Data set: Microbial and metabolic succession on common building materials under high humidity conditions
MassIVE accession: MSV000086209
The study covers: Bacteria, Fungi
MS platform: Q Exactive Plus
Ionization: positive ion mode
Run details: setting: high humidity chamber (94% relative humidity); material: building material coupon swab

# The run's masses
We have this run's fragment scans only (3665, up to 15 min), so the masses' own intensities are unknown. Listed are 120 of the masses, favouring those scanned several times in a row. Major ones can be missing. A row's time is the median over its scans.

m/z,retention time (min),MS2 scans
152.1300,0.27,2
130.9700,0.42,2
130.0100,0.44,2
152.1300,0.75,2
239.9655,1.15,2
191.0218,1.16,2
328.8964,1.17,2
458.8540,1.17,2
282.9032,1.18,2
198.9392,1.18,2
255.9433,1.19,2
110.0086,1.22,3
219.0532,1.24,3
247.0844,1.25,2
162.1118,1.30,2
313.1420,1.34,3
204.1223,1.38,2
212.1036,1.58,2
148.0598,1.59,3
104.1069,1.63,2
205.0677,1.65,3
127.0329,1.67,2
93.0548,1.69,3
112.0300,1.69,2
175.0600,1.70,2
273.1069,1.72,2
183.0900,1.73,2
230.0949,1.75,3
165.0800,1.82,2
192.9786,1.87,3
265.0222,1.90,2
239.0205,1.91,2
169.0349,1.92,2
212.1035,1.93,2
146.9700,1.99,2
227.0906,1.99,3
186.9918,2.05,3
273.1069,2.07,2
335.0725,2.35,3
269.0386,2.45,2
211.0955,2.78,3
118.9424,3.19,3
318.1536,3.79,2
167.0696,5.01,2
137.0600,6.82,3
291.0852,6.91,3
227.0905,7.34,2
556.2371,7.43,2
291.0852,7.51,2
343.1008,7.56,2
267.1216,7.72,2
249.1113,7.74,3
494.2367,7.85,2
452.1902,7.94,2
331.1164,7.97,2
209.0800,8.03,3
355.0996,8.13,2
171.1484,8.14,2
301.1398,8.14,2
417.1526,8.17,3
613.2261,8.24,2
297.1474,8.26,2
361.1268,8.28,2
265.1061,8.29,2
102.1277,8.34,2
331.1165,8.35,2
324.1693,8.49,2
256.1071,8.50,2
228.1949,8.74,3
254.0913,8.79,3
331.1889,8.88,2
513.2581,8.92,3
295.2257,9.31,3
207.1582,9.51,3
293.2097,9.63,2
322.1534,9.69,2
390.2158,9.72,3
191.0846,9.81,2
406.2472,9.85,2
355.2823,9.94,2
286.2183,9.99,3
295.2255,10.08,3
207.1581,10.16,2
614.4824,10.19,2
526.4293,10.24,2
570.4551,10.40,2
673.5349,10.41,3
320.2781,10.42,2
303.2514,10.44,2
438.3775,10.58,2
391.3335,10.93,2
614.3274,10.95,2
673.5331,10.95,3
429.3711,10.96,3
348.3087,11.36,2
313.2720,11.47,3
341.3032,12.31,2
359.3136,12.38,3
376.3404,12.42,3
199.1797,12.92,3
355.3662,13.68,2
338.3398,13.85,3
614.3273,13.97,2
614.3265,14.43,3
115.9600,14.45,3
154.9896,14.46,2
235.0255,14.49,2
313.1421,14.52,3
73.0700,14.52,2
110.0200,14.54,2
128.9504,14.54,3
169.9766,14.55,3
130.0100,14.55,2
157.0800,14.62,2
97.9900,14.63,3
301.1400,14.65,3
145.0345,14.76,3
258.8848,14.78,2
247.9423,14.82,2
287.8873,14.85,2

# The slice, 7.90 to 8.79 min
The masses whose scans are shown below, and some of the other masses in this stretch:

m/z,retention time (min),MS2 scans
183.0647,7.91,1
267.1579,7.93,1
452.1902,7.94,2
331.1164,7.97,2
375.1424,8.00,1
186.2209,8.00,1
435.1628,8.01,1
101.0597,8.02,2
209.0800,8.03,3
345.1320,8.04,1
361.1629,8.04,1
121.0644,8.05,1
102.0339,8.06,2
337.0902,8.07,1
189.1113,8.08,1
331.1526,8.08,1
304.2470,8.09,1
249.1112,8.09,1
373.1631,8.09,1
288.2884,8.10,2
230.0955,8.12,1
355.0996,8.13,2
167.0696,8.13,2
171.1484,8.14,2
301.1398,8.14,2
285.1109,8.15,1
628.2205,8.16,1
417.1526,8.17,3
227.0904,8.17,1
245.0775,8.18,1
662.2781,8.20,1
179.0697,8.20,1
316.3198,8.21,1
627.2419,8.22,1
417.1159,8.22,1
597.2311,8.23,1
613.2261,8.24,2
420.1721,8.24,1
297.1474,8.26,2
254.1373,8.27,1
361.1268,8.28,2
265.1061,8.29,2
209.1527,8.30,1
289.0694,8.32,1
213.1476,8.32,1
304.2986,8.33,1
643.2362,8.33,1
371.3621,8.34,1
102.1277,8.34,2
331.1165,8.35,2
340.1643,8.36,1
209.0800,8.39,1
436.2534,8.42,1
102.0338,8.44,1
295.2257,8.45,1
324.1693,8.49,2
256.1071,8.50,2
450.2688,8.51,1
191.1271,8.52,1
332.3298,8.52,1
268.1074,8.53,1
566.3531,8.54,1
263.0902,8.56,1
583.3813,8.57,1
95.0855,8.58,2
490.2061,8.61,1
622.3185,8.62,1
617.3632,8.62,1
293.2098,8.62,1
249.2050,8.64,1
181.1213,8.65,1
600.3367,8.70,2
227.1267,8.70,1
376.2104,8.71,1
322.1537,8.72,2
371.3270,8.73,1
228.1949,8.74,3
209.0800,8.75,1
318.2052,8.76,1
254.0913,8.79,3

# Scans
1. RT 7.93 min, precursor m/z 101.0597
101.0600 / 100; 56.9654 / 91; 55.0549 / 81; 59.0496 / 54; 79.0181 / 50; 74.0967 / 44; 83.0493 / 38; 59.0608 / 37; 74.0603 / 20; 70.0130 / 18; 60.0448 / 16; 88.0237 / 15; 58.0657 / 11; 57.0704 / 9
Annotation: Likely formula C5H8O2 ([M+H]+, ion C5H9O2+).

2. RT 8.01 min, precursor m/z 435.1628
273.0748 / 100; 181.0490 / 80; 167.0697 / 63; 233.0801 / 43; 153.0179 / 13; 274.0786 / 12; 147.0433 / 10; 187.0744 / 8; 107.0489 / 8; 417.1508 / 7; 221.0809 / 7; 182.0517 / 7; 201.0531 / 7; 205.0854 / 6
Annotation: Likely formula C22H26O9 ([M+H]+, ion C22H27O9+). Class: Furanoid lignans.
Structure candidates for C22H26O9 [M+H]+, most likely first: Ciwujiatone, COc1cc(C(=O)C2COC(c3cc(OC)c(O)c(OC)c3)C2CO)cc(OC)c1O: 43%; something else: 57%
Annotated peaks: 107.0489 C7H7O+; 147.0433 C9H7O2+; 153.0179 C7H5O4+; 167.0697 C9H11O3+; 181.0490 C9H9O4+; 187.0744 C12H11O2+; 201.0531 C12H9O3+; 205.0854 C12H13O3+; 221.0809 C12H13O4+; 233.0801 C13H13O4+; 273.0748 C15H13O5+

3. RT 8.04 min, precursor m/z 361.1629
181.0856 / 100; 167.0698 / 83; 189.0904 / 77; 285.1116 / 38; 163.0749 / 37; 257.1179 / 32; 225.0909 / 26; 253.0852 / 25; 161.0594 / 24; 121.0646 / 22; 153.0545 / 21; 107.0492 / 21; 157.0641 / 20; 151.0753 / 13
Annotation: Ion formula C20H25O6+; adduct and structure open.
Annotated peaks: 107.0492 C7H7O+; 121.0646 C8H9O+; 151.0753 C9H11O2+; 153.0545 C8H9O3+; 157.0641 C11H9O+; 161.0594 C10H9O2+; 163.0749 C10H11O2+; 167.0698 C9H11O3+; 181.0856 C10H13O3+; 189.0904 C12H13O2+; 225.0909 C15H13O2+; 257.1179 C16H17O3+; 285.1116 C17H17O4+

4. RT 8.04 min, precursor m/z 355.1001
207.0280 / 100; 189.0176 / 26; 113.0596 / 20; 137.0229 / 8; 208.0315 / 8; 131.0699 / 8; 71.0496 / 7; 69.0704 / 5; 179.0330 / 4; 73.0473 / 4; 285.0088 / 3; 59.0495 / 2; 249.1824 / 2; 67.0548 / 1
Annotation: Likely formula C16H18O9 ([M+H]+, ion C16H19O9+).
Annotated peaks: 69.0704 C5H9+; 71.0496 C4H7O+; 113.0596 C6H9O2+; 131.0699 C6H11O3+; 137.0229 C7H5O3+; 179.0330 C9H7O4+; 207.0280 C10H7O5+

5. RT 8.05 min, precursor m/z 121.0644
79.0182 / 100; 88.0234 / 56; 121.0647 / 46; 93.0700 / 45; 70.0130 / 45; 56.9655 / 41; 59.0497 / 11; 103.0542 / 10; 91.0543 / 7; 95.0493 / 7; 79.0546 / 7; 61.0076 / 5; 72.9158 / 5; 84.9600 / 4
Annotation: Ion formula C8H9O+; adduct and structure open.
Annotated peaks: 79.0182 C5H3O+; 79.0546 C6H7+; 91.0543 C7H7+; 93.0700 C7H9+; 95.0493 C6H7O+; 103.0542 C8H7+; 121.0647 precursor

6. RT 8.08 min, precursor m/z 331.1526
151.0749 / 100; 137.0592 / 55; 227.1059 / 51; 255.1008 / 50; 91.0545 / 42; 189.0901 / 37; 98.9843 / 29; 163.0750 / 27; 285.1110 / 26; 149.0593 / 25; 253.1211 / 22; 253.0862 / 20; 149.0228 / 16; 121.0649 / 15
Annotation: Likely formula C19H22O5 ([M+H]+, ion C19H23O5+).
Annotated peaks: 91.0545 C7H7+; 121.0649 C8H9O+; 137.0592 C8H9O2+; 149.0228 C8H5O3+; 149.0593 C9H9O2+; 151.0749 C9H11O2+; 163.0750 C10H11O2+; 189.0901 C12H13O2+; 227.1059 C15H15O2+; 253.0862 C16H13O3+; 253.1211 C17H17O2+; 255.1008 C16H15O3+; 285.1110 C17H17O4+

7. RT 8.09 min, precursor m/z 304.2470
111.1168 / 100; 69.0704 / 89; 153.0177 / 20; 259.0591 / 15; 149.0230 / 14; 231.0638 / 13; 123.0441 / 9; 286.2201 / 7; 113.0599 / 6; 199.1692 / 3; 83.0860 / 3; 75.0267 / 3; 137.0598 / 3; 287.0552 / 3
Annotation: [M+NH4]+ of C16H30O4; a weak lead is 2,2,4-Trimethyl-1,3-pentadienol diisobutyrate, CC(C)C(=O)OCC(C)(C)C(OC(=O)C(C)C)C(C)C or something close to it. Class: Carboxylic acids and derivatives.
Structure candidates for C16H30O4 [M+NH4]+, most likely first: 2,2,4-Trimethyl-1,3-pentadienol diisobutyrate, CC(C)C(=O)OCC(C)(C)C(OC(=O)C(C)C)C(C)C: 48%; something else: 52%
Annotated peaks: 69.0704 C5H9+; 111.1168 C8H15+; 113.0599 C6H9O2+; 123.0441 C7H7O2+

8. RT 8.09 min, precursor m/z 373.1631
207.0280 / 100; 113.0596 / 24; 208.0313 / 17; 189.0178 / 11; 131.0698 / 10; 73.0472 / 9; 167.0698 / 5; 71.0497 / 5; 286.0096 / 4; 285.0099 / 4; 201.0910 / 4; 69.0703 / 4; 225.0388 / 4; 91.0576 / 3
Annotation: Ion formula C21H25O6+; adduct and structure open.
Annotated peaks: 71.0497 C4H7O+; 113.0596 C6H9O2+; 131.0698 C6H11O3+; 167.0698 C9H11O3+; 207.0280 C10H7O5+

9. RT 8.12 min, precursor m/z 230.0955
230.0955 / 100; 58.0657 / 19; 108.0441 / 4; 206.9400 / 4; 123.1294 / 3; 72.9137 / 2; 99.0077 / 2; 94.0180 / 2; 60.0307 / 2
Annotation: Ion formula probably C9H16N3O2S+. Class: Carboxylic acids and derivatives. A better scan would help confirm this.
Annotated peaks: 58.0657 C3H8N+; 108.0441 C6H6NO+; 230.0955 precursor

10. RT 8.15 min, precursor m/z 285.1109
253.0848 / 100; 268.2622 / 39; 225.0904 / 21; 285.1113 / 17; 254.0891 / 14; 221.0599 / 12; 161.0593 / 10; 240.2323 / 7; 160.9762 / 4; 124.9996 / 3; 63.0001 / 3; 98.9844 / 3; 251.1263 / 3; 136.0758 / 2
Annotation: Neutral losses: CH4O to 253.0848, C2H4O2 to 225.0904.

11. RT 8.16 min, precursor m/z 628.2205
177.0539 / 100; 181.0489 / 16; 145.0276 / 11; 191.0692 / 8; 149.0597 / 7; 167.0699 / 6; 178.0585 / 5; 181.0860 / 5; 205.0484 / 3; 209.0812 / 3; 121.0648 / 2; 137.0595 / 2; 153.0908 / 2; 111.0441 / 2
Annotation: Likely formula C28H34O15 ([M+NH4]+, ion C28H38NO15+).
Annotated peaks: 145.0276 C9H5O2+; 149.0597 C9H9O2+; 167.0699 C9H11O3+; 177.0539 C10H9O3+; 181.0489 C9H9O4+; 181.0860 C10H13O3+; 191.0692 C11H11O3+

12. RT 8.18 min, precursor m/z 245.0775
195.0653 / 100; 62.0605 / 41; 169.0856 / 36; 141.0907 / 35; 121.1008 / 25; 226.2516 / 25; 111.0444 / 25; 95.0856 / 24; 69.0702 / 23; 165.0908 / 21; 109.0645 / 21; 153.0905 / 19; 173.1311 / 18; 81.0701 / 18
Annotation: Likely formula C12H14O4 ([M+Na]+, ion C12H14NaO4+).
Structure candidates for C12H14O4 [M+Na]+, most likely first: dimecrotic acid, COc1ccc(C(C)=CC(=O)O)c(OC)c1: 36%; 4-(4-ethoxyphenyl)-4-oxobutanoic acid, CCOc1ccc(C(=O)CCC(=O)O)cc1: 4%; something else: 60%
Annotated peaks: 69.0702 C5H9+; 81.0701 C6H9+; 95.0856 C7H11+; 109.0645 C7H9O+; 111.0444 C6H7O2+; 121.1008 C9H13+; 141.0907 C8H13O2+; 153.0905 C9H13O2+; 165.0908 C10H13O2+; 169.0856 C9H13O3+; 195.0653 C10H11O4+

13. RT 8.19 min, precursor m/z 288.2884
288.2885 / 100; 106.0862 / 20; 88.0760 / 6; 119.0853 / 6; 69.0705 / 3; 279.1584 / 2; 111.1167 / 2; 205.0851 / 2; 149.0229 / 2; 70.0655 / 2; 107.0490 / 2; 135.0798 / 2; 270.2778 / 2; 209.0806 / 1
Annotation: Ion formula C17H38NO2+; adduct and structure open.
Annotated peaks: 69.0705 C5H9+; 70.0655 C4H8N+; 88.0760 C4H10NO+; 106.0862 C4H12NO2+; 111.1167 C8H15+; 270.2778 C17H36NO+; 288.2885 precursor

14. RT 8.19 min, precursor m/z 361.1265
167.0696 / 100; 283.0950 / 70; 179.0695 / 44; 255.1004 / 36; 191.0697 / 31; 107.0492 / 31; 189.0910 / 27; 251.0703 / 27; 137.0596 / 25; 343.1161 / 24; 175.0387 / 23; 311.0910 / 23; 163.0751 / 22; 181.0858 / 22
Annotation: Likely formula C19H20O7 ([M+H]+, ion C19H21O7+).
Annotated peaks: 107.0492 C7H7O+; 137.0596 C8H9O2+; 163.0751 C10H11O2+; 167.0696 C9H11O3+; 175.0387 C10H7O3+; 179.0695 C10H11O3+; 181.0858 C10H13O3+; 189.0910 C12H13O2+; 191.0697 C11H11O3+; 251.0703 C16H11O3+; 255.1004 C16H15O3+; 283.0950 C17H15O4+; 311.0910 C18H15O5+; 343.1161 C19H19O6+

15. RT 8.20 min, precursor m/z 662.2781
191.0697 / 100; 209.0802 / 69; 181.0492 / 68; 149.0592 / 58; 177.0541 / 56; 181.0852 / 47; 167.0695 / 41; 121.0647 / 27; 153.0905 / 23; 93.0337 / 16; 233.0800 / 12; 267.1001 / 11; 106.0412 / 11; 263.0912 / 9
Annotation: Likely formula C33H40O13 ([M+NH4]+, ion C33H44NO13+).
Annotated peaks: 93.0337 C6H5O+; 106.0412 C7H6O+•; 121.0647 C8H9O+; 149.0592 C9H9O2+; 153.0905 C9H13O2+; 167.0695 C9H11O3+; 177.0541 C10H9O3+; 181.0492 C9H9O4+; 181.0852 C10H13O3+; 191.0697 C11H11O3+; 209.0802 C11H13O4+; 233.0800 C13H13O4+; 263.0912 C14H15O5+; 267.1001 C17H15O3+

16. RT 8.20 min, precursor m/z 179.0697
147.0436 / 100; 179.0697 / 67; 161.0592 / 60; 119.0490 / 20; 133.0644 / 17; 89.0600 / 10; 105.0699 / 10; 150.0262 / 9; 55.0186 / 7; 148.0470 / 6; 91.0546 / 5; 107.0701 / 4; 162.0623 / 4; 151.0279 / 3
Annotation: Neutral formula C10H10O3 ([M+H]+); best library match Coniferyl aldehyde, SMILES COc1cc(C=CC=O)ccc1O. (Phenols).
Annotated peaks: 55.0186 C3H3O+; 91.0546 C7H7+ benzyl/tropylium; 105.0699 C8H9+; 119.0490 C8H7O+; 133.0644 C9H9O+; 147.0436 C9H7O2+ coumaroyl acylium; 161.0592 C10H9O2+; 179.0697 precursor

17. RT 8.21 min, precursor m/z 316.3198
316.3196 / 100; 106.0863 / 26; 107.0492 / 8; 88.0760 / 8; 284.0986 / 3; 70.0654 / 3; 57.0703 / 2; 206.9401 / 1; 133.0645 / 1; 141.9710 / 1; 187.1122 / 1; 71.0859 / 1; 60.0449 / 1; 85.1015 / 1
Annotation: Ion formula C19H42NO2+; adduct and structure open.
Annotated peaks: 57.0703 C4H9+; 316.3196 precursor

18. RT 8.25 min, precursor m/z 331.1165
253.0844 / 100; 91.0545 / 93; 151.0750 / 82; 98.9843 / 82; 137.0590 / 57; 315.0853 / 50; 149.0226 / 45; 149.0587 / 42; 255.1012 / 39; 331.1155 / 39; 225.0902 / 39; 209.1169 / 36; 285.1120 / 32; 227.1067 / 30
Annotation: Ion formula C18H19O6+; adduct and structure open.
Annotated peaks: 91.0545 C7H7+; 137.0590 C8H9O2+; 149.0226 C8H5O3+; 149.0587 C9H9O2+; 151.0750 C9H11O2+; 225.0902 C15H13O2+; 227.1067 C15H15O2+; 253.0844 C16H13O3+; 255.1012 C16H15O3+; 285.1120 C17H17O4+; 315.0853 C17H15O6+; 331.1155 precursor

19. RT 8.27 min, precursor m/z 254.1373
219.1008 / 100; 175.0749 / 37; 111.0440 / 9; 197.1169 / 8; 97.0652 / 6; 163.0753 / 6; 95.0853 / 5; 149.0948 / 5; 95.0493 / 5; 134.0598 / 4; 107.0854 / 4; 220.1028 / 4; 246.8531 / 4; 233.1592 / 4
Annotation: Likely formula C13H16O4 ([M+NH4]+, ion C13H20NO4+).
Annotated peaks: 95.0493 C6H7O+; 95.0853 C7H11+; 97.0652 C6H9O+; 107.0854 C8H11+; 111.0440 C6H7O2+; 163.0753 C10H11O2+; 175.0749 C11H11O2+; 197.1169 C11H17O3+; 219.1008 C13H15O3+

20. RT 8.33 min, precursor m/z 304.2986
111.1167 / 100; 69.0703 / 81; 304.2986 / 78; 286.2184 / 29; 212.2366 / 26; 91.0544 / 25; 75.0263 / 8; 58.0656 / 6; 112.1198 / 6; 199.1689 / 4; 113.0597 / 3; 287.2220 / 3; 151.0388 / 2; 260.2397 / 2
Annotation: [M]+ of C21H38N: Benzododecinium, CCCCCCCCCCCC[N+](C)(C)Cc1ccccc1, or an isomer much like it. Class: Benzene and substituted derivatives.
Annotated peaks: 58.0656 C3H8N+; 69.0703 C5H9+; 91.0544 C7H7+; 111.1167 C8H15+; 212.2366 C14H30N+; 304.2986 precursor

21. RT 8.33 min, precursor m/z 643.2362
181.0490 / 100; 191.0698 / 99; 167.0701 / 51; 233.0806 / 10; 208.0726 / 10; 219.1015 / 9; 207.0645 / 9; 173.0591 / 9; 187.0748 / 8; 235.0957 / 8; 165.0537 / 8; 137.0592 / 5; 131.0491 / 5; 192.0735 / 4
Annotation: Level 2: HDPP-syringaresinol | C33H38O13 | [M+H]+ | COc1cc(C(=O)C(CO)Oc2c(OC)cc(C3OCC4C(c5cc(OC)c(O)c(OC)c5)OCC34)cc2OC)cc(OC)c1O.
Annotated peaks: 131.0491 C9H7O+; 137.0592 C8H9O2+; 165.0537 C9H9O3+; 167.0701 C9H11O3+; 173.0591 C11H9O2+; 181.0490 C9H9O4+ (*C(=O)c1cc(OC)c(O)c(OC)c1); 187.0748 C12H11O2+; 191.0698 C11H11O3+; 207.0645 C11H11O4+; 208.0726 C11H12O4+•; 219.1015 C13H15O3+; 233.0806 C13H13O4+; 235.0957 C13H15O4+

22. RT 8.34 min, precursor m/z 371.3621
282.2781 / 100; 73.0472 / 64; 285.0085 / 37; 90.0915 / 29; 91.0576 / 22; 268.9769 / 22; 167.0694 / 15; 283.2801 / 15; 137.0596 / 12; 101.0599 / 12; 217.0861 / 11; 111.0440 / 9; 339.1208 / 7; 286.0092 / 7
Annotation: Ion formula probably C22H47N2O2+. Much of the strong signal is not assigned to this ion.

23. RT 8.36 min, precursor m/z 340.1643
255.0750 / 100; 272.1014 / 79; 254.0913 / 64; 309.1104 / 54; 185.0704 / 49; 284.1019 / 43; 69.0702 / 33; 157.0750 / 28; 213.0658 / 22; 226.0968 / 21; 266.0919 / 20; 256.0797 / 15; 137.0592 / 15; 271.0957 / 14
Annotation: Likely formula C19H21N3O3 ([M+H]+, ion C19H22N3O3+).
Structure candidates for C19H21N3O3 [M+H]+, most likely first: C=CC(C)(C)c1[nH]c2ccccc2c1C=C1NC(=O)C(C)(O)NC1=O: 15%; Cristatumin A, C=CC(C)(C)c1[nH]c2ccccc2c1C=C1NC(=O)C(CO)NC1=O: 6%; something else: 79%
Annotated peaks: 69.0702 C5H9+; 137.0592 C8H9O2+; 157.0750 C10H9N2+; 185.0704 C11H9N2O+; 213.0658 C12H9N2O2+; 226.0968 C13H12N3O+; 254.0913 C14H12N3O2+; 255.0750 C14H11N2O3+; 266.0919 C15H12N3O2+; 271.0957 C14H13N3O3+•; 272.1014 C14H14N3O3+; 284.1019 C15H14N3O3+

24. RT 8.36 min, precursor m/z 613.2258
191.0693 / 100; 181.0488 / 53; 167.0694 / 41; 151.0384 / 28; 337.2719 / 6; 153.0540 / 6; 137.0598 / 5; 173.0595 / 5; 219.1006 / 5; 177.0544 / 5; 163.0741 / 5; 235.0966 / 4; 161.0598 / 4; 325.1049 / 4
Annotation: Level 3: related to the [M+H]+ ion of HDPP-syringaresinol, COc1cc(C(=O)C(CO)Oc2c(OC)cc(C3OCC4C(c5cc(OC)c(O)c(OC)c5)OCC34)cc2OC)cc(OC)c1O, with -CH2O (-30.0106 Da). (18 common, 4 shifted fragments) Likely C32H36O12, observed as [M+H]+. The scaffold is a hypothesis.
Annotated peaks: 137.0598 C8H9O2+; 151.0384 C8H7O3+; 153.0540 C8H9O3+; 161.0598 C10H9O2+; 163.0741 C10H11O2+; 167.0694 C9H11O3+; 173.0595 C11H9O2+; 177.0544 C10H9O3+; 181.0488 C9H9O4+; 191.0693 C11H11O3+; 219.1006 C13H15O3+; 235.0966 C13H15O4+; 325.1049 C19H17O5+

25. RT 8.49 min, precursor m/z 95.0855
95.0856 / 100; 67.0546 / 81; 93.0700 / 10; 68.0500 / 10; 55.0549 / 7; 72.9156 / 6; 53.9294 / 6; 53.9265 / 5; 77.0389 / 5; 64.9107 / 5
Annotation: Likely formula C7H12O ([M+H-H2O]+, ion C7H11+). A better scan would help confirm this.
Structure candidates for C7H12O [M+H-H2O]+, most likely first: 2E,4Z-Heptadien-1-ol, CCC=CC=CCO: 19%; something else: 81%
Annotated peaks: 55.0549 C4H7+; 67.0546 C5H7+; 95.0856 precursor

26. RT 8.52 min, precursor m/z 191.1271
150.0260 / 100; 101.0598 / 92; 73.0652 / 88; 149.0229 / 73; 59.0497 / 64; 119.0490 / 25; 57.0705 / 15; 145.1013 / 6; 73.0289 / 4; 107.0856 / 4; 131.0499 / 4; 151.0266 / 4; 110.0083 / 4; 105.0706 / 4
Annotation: Likely formula C9H18O4 ([M+H]+, ion C9H19O4+).
Structure candidates for C9H18O4 [M+H]+, most likely first: 1-(1-methoxypropan-2-yloxy)propan-2-yl acetate, COCC(C)OCC(C)OC(C)=O: 7%; 3-hydroxybutyl 3-hydroxypentanoate, CCC(O)CC(=O)OCCC(C)O: 4%; something else: 89%
Annotated peaks: 57.0705 C4H9+; 59.0497 C3H7O+; 73.0289 C3H5O2+; 73.0652 C4H9O+; 101.0598 C5H9O2+; 107.0856 C8H11+

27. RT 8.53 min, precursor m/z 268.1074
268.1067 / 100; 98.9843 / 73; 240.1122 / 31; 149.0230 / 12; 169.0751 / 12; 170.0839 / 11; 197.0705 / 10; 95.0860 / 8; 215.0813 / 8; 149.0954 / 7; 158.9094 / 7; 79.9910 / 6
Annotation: Ion formula C15H14N3O2+; adduct and structure open. A better scan would help confirm this.

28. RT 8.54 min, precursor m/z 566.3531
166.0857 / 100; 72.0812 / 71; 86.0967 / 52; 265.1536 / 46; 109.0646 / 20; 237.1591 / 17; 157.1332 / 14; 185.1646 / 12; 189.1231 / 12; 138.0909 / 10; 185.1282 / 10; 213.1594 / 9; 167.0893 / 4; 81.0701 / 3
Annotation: Ion formula probably C28H48N5O7+.
Annotated peaks: 72.0812 C4H10N+; 86.0967 C5H12N+; 109.0646 C7H9O+; 138.0909 C8H12NO+; 157.1332 C8H17N2O+; 166.0857 C9H12NO2+; 185.1282 C9H17N2O2+; 185.1646 C10H21N2O+; 189.1231 C8H17N2O3+; 213.1594 C11H21N2O2+; 237.1591 C13H21N2O2+; 265.1536 C14H21N2O3+

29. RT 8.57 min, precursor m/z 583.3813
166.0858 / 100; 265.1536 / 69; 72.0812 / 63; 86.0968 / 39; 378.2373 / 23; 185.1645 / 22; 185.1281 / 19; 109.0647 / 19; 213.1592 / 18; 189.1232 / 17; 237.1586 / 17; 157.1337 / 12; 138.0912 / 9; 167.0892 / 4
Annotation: Fragments with one fitting formula: 157.1337 C8H17N2O+, 86.0968 C5H12N+, 72.0812 C4H10N+. Often a marker: 86.0968 (leucine or isoleucine immonium); isomers are possible.

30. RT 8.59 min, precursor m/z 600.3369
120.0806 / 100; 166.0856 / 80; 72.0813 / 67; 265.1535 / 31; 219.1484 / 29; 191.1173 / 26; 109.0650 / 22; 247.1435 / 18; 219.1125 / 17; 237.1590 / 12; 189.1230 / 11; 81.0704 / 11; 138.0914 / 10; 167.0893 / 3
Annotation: Fragments with one fitting formula: 138.0914 C8H12NO+, 120.0806 C8H10N+, 109.0650 C7H9O+, 81.0704 C6H9+, 72.0813 C4H10N+. Often a marker: 120.0806 (phenylalanine immonium); isomers are possible.

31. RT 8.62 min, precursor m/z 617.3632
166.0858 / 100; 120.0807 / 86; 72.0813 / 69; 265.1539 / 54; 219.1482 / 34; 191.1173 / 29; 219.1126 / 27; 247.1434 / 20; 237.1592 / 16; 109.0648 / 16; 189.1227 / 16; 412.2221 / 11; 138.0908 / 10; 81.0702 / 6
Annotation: Fragments with one fitting formula: 120.0807 C8H10N+, 109.0648 C7H9O+, 81.0702 C6H9+, 72.0813 C4H10N+. Often a marker: 120.0807 (phenylalanine immonium); isomers are possible.

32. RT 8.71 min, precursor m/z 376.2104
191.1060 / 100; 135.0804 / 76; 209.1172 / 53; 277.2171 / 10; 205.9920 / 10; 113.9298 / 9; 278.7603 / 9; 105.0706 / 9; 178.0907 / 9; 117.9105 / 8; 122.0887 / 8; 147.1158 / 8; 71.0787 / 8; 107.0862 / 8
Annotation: Likely Bisphenol A (2,3-dihydroxypropyl) glycidyl ether, CC(C)(c1ccc(OCC(O)CO)cc1)c1ccc(OCC2CO2)cc1 (C21H26O5, [M+NH4]+). Class: Benzene and substituted derivatives.
Structure candidates for C21H26O5 [M+NH4]+, most likely first: Bisphenol A (2,3-dihydroxypropyl) glycidyl ether, CC(C)(c1ccc(OCC(O)CO)cc1)c1ccc(OCC2CO2)cc1: 84%; something else: 16%
Annotated peaks: 105.0706 C8H9+; 107.0862 C8H11+; 135.0804 C9H11O+; 147.1158 C11H15+; 191.1060 C12H15O2+ (*C(C)(C)c1ccc(OCC2CO2)cc1); 209.1172 C12H17O3+ (*C(C)(C)c1ccc(OCC(O)CO)cc1); 277.2171 C18H29O2+

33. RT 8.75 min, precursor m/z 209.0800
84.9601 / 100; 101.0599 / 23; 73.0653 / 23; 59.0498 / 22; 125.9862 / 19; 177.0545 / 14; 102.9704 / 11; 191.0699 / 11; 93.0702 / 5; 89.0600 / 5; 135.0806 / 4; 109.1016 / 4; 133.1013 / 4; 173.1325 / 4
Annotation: Ion formula C11H13O4+; adduct and structure open. Much of the strong signal is not assigned to this ion.

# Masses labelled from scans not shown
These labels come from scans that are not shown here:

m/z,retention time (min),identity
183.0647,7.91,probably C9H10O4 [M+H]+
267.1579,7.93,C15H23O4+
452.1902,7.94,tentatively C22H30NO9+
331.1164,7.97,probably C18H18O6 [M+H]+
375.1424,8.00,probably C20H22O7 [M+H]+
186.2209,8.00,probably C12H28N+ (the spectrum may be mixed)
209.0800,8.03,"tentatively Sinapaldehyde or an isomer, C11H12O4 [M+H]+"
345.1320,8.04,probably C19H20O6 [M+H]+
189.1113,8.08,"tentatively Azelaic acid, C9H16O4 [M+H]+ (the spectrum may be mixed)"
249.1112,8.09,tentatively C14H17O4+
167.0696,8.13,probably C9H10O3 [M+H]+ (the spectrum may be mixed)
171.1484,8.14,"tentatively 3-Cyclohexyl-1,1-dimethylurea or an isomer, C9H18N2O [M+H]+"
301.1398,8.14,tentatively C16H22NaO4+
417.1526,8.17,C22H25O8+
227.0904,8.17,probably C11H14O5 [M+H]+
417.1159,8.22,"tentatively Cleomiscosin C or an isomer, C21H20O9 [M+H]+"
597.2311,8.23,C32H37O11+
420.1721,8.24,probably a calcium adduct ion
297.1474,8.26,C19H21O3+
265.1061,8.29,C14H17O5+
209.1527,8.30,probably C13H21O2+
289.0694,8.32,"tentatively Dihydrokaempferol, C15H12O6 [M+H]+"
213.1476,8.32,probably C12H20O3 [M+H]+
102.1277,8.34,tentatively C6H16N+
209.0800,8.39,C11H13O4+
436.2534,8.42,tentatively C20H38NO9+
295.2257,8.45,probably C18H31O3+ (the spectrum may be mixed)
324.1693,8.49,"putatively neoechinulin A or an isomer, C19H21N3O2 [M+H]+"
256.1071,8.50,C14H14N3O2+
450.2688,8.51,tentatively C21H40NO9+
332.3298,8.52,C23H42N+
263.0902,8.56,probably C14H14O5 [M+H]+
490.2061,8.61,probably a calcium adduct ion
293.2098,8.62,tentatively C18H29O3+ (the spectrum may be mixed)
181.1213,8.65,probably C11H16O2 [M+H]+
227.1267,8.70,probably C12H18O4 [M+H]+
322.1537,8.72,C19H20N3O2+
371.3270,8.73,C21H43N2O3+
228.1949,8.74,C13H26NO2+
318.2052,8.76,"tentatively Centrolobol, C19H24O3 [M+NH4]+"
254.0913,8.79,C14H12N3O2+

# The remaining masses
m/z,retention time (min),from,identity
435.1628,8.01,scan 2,probably C22H26O9 [M+H]+
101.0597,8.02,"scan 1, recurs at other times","probably C5H8O2 [M+H]+ (perhaps background, or a peak's tail)"
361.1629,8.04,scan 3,C20H25O6+
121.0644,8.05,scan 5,C8H9O+
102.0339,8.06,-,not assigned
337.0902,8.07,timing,probably [M+H-H2O]+ of the molecule that gives 355.0996 (C16H18O9)
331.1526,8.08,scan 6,probably C19H22O5 [M+H]+
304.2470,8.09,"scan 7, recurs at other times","tentatively 2,2,4-Trimethyl-1,3-pentadienol diisobutyrate or an isomer, C16H30O4 [M+NH4]+, usually a lab contaminant (perhaps background, or a peak's tail)"
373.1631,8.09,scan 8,C21H25O6+
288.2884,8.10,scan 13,C17H38NO2+
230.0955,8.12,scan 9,tentatively C9H16N3O2S+
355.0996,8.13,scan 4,probably C16H18O9 [M+H]+
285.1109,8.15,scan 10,not assigned
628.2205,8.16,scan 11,probably C28H34O15 [M+NH4]+
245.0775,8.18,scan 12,probably C12H14O4 [M+Na]+
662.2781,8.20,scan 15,probably C33H40O13 [M+NH4]+
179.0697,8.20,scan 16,"putatively Coniferyl aldehyde, C10H10O3 [M+H]+"
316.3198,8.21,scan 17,C19H42NO2+
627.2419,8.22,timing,probably [M+H-H2O]+ of the molecule that gives 662.2781 (C33H40O13)
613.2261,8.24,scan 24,probably C32H36O12 [M+H]+
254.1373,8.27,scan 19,probably C13H16O4 [M+NH4]+
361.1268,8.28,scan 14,probably C19H20O7 [M+H]+
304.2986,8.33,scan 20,"Benzododecinium or an isomer, C21H38N [M]+, usually a lab contaminant"
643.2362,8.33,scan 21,"putatively HDPP-syringaresinol, C33H38O13 [M+H]+"
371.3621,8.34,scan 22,tentatively C22H47N2O2+ (the spectrum may be mixed)
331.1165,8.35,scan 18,C18H19O6+
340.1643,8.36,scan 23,probably C19H21N3O3 [M+H]+
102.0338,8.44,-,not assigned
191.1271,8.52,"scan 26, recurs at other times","probably C9H18O4 [M+H]+ (perhaps background, or a peak's tail)"
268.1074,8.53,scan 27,probably C15H14N3O2+
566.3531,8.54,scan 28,tentatively C28H48N5O7+
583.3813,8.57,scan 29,not assigned
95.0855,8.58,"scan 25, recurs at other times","probably C7H12O [M+H-H2O]+ (perhaps background, or a peak's tail)"
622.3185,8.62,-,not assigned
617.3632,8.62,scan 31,not assigned
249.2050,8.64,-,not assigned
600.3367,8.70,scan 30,not assigned
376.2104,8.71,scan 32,"likely Bisphenol A (2,3-dihydroxypropyl) glycidyl ether, C21H26O5 [M+NH4]+, usually a lab contaminant"
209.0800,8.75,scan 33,probably C11H13O4+ (the spectrum may be mixed)

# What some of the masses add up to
- At 8.13 min, 2 masses probably come from one molecule, C16H18O9: 355.0996 [M+H]+ and 337.0902 [M+H-H2O]+.
- At 8.20 min, 2 masses probably come from one molecule, C33H40O13: 662.2781 [M+NH4]+ and 627.2419 [M+H-H2O]+.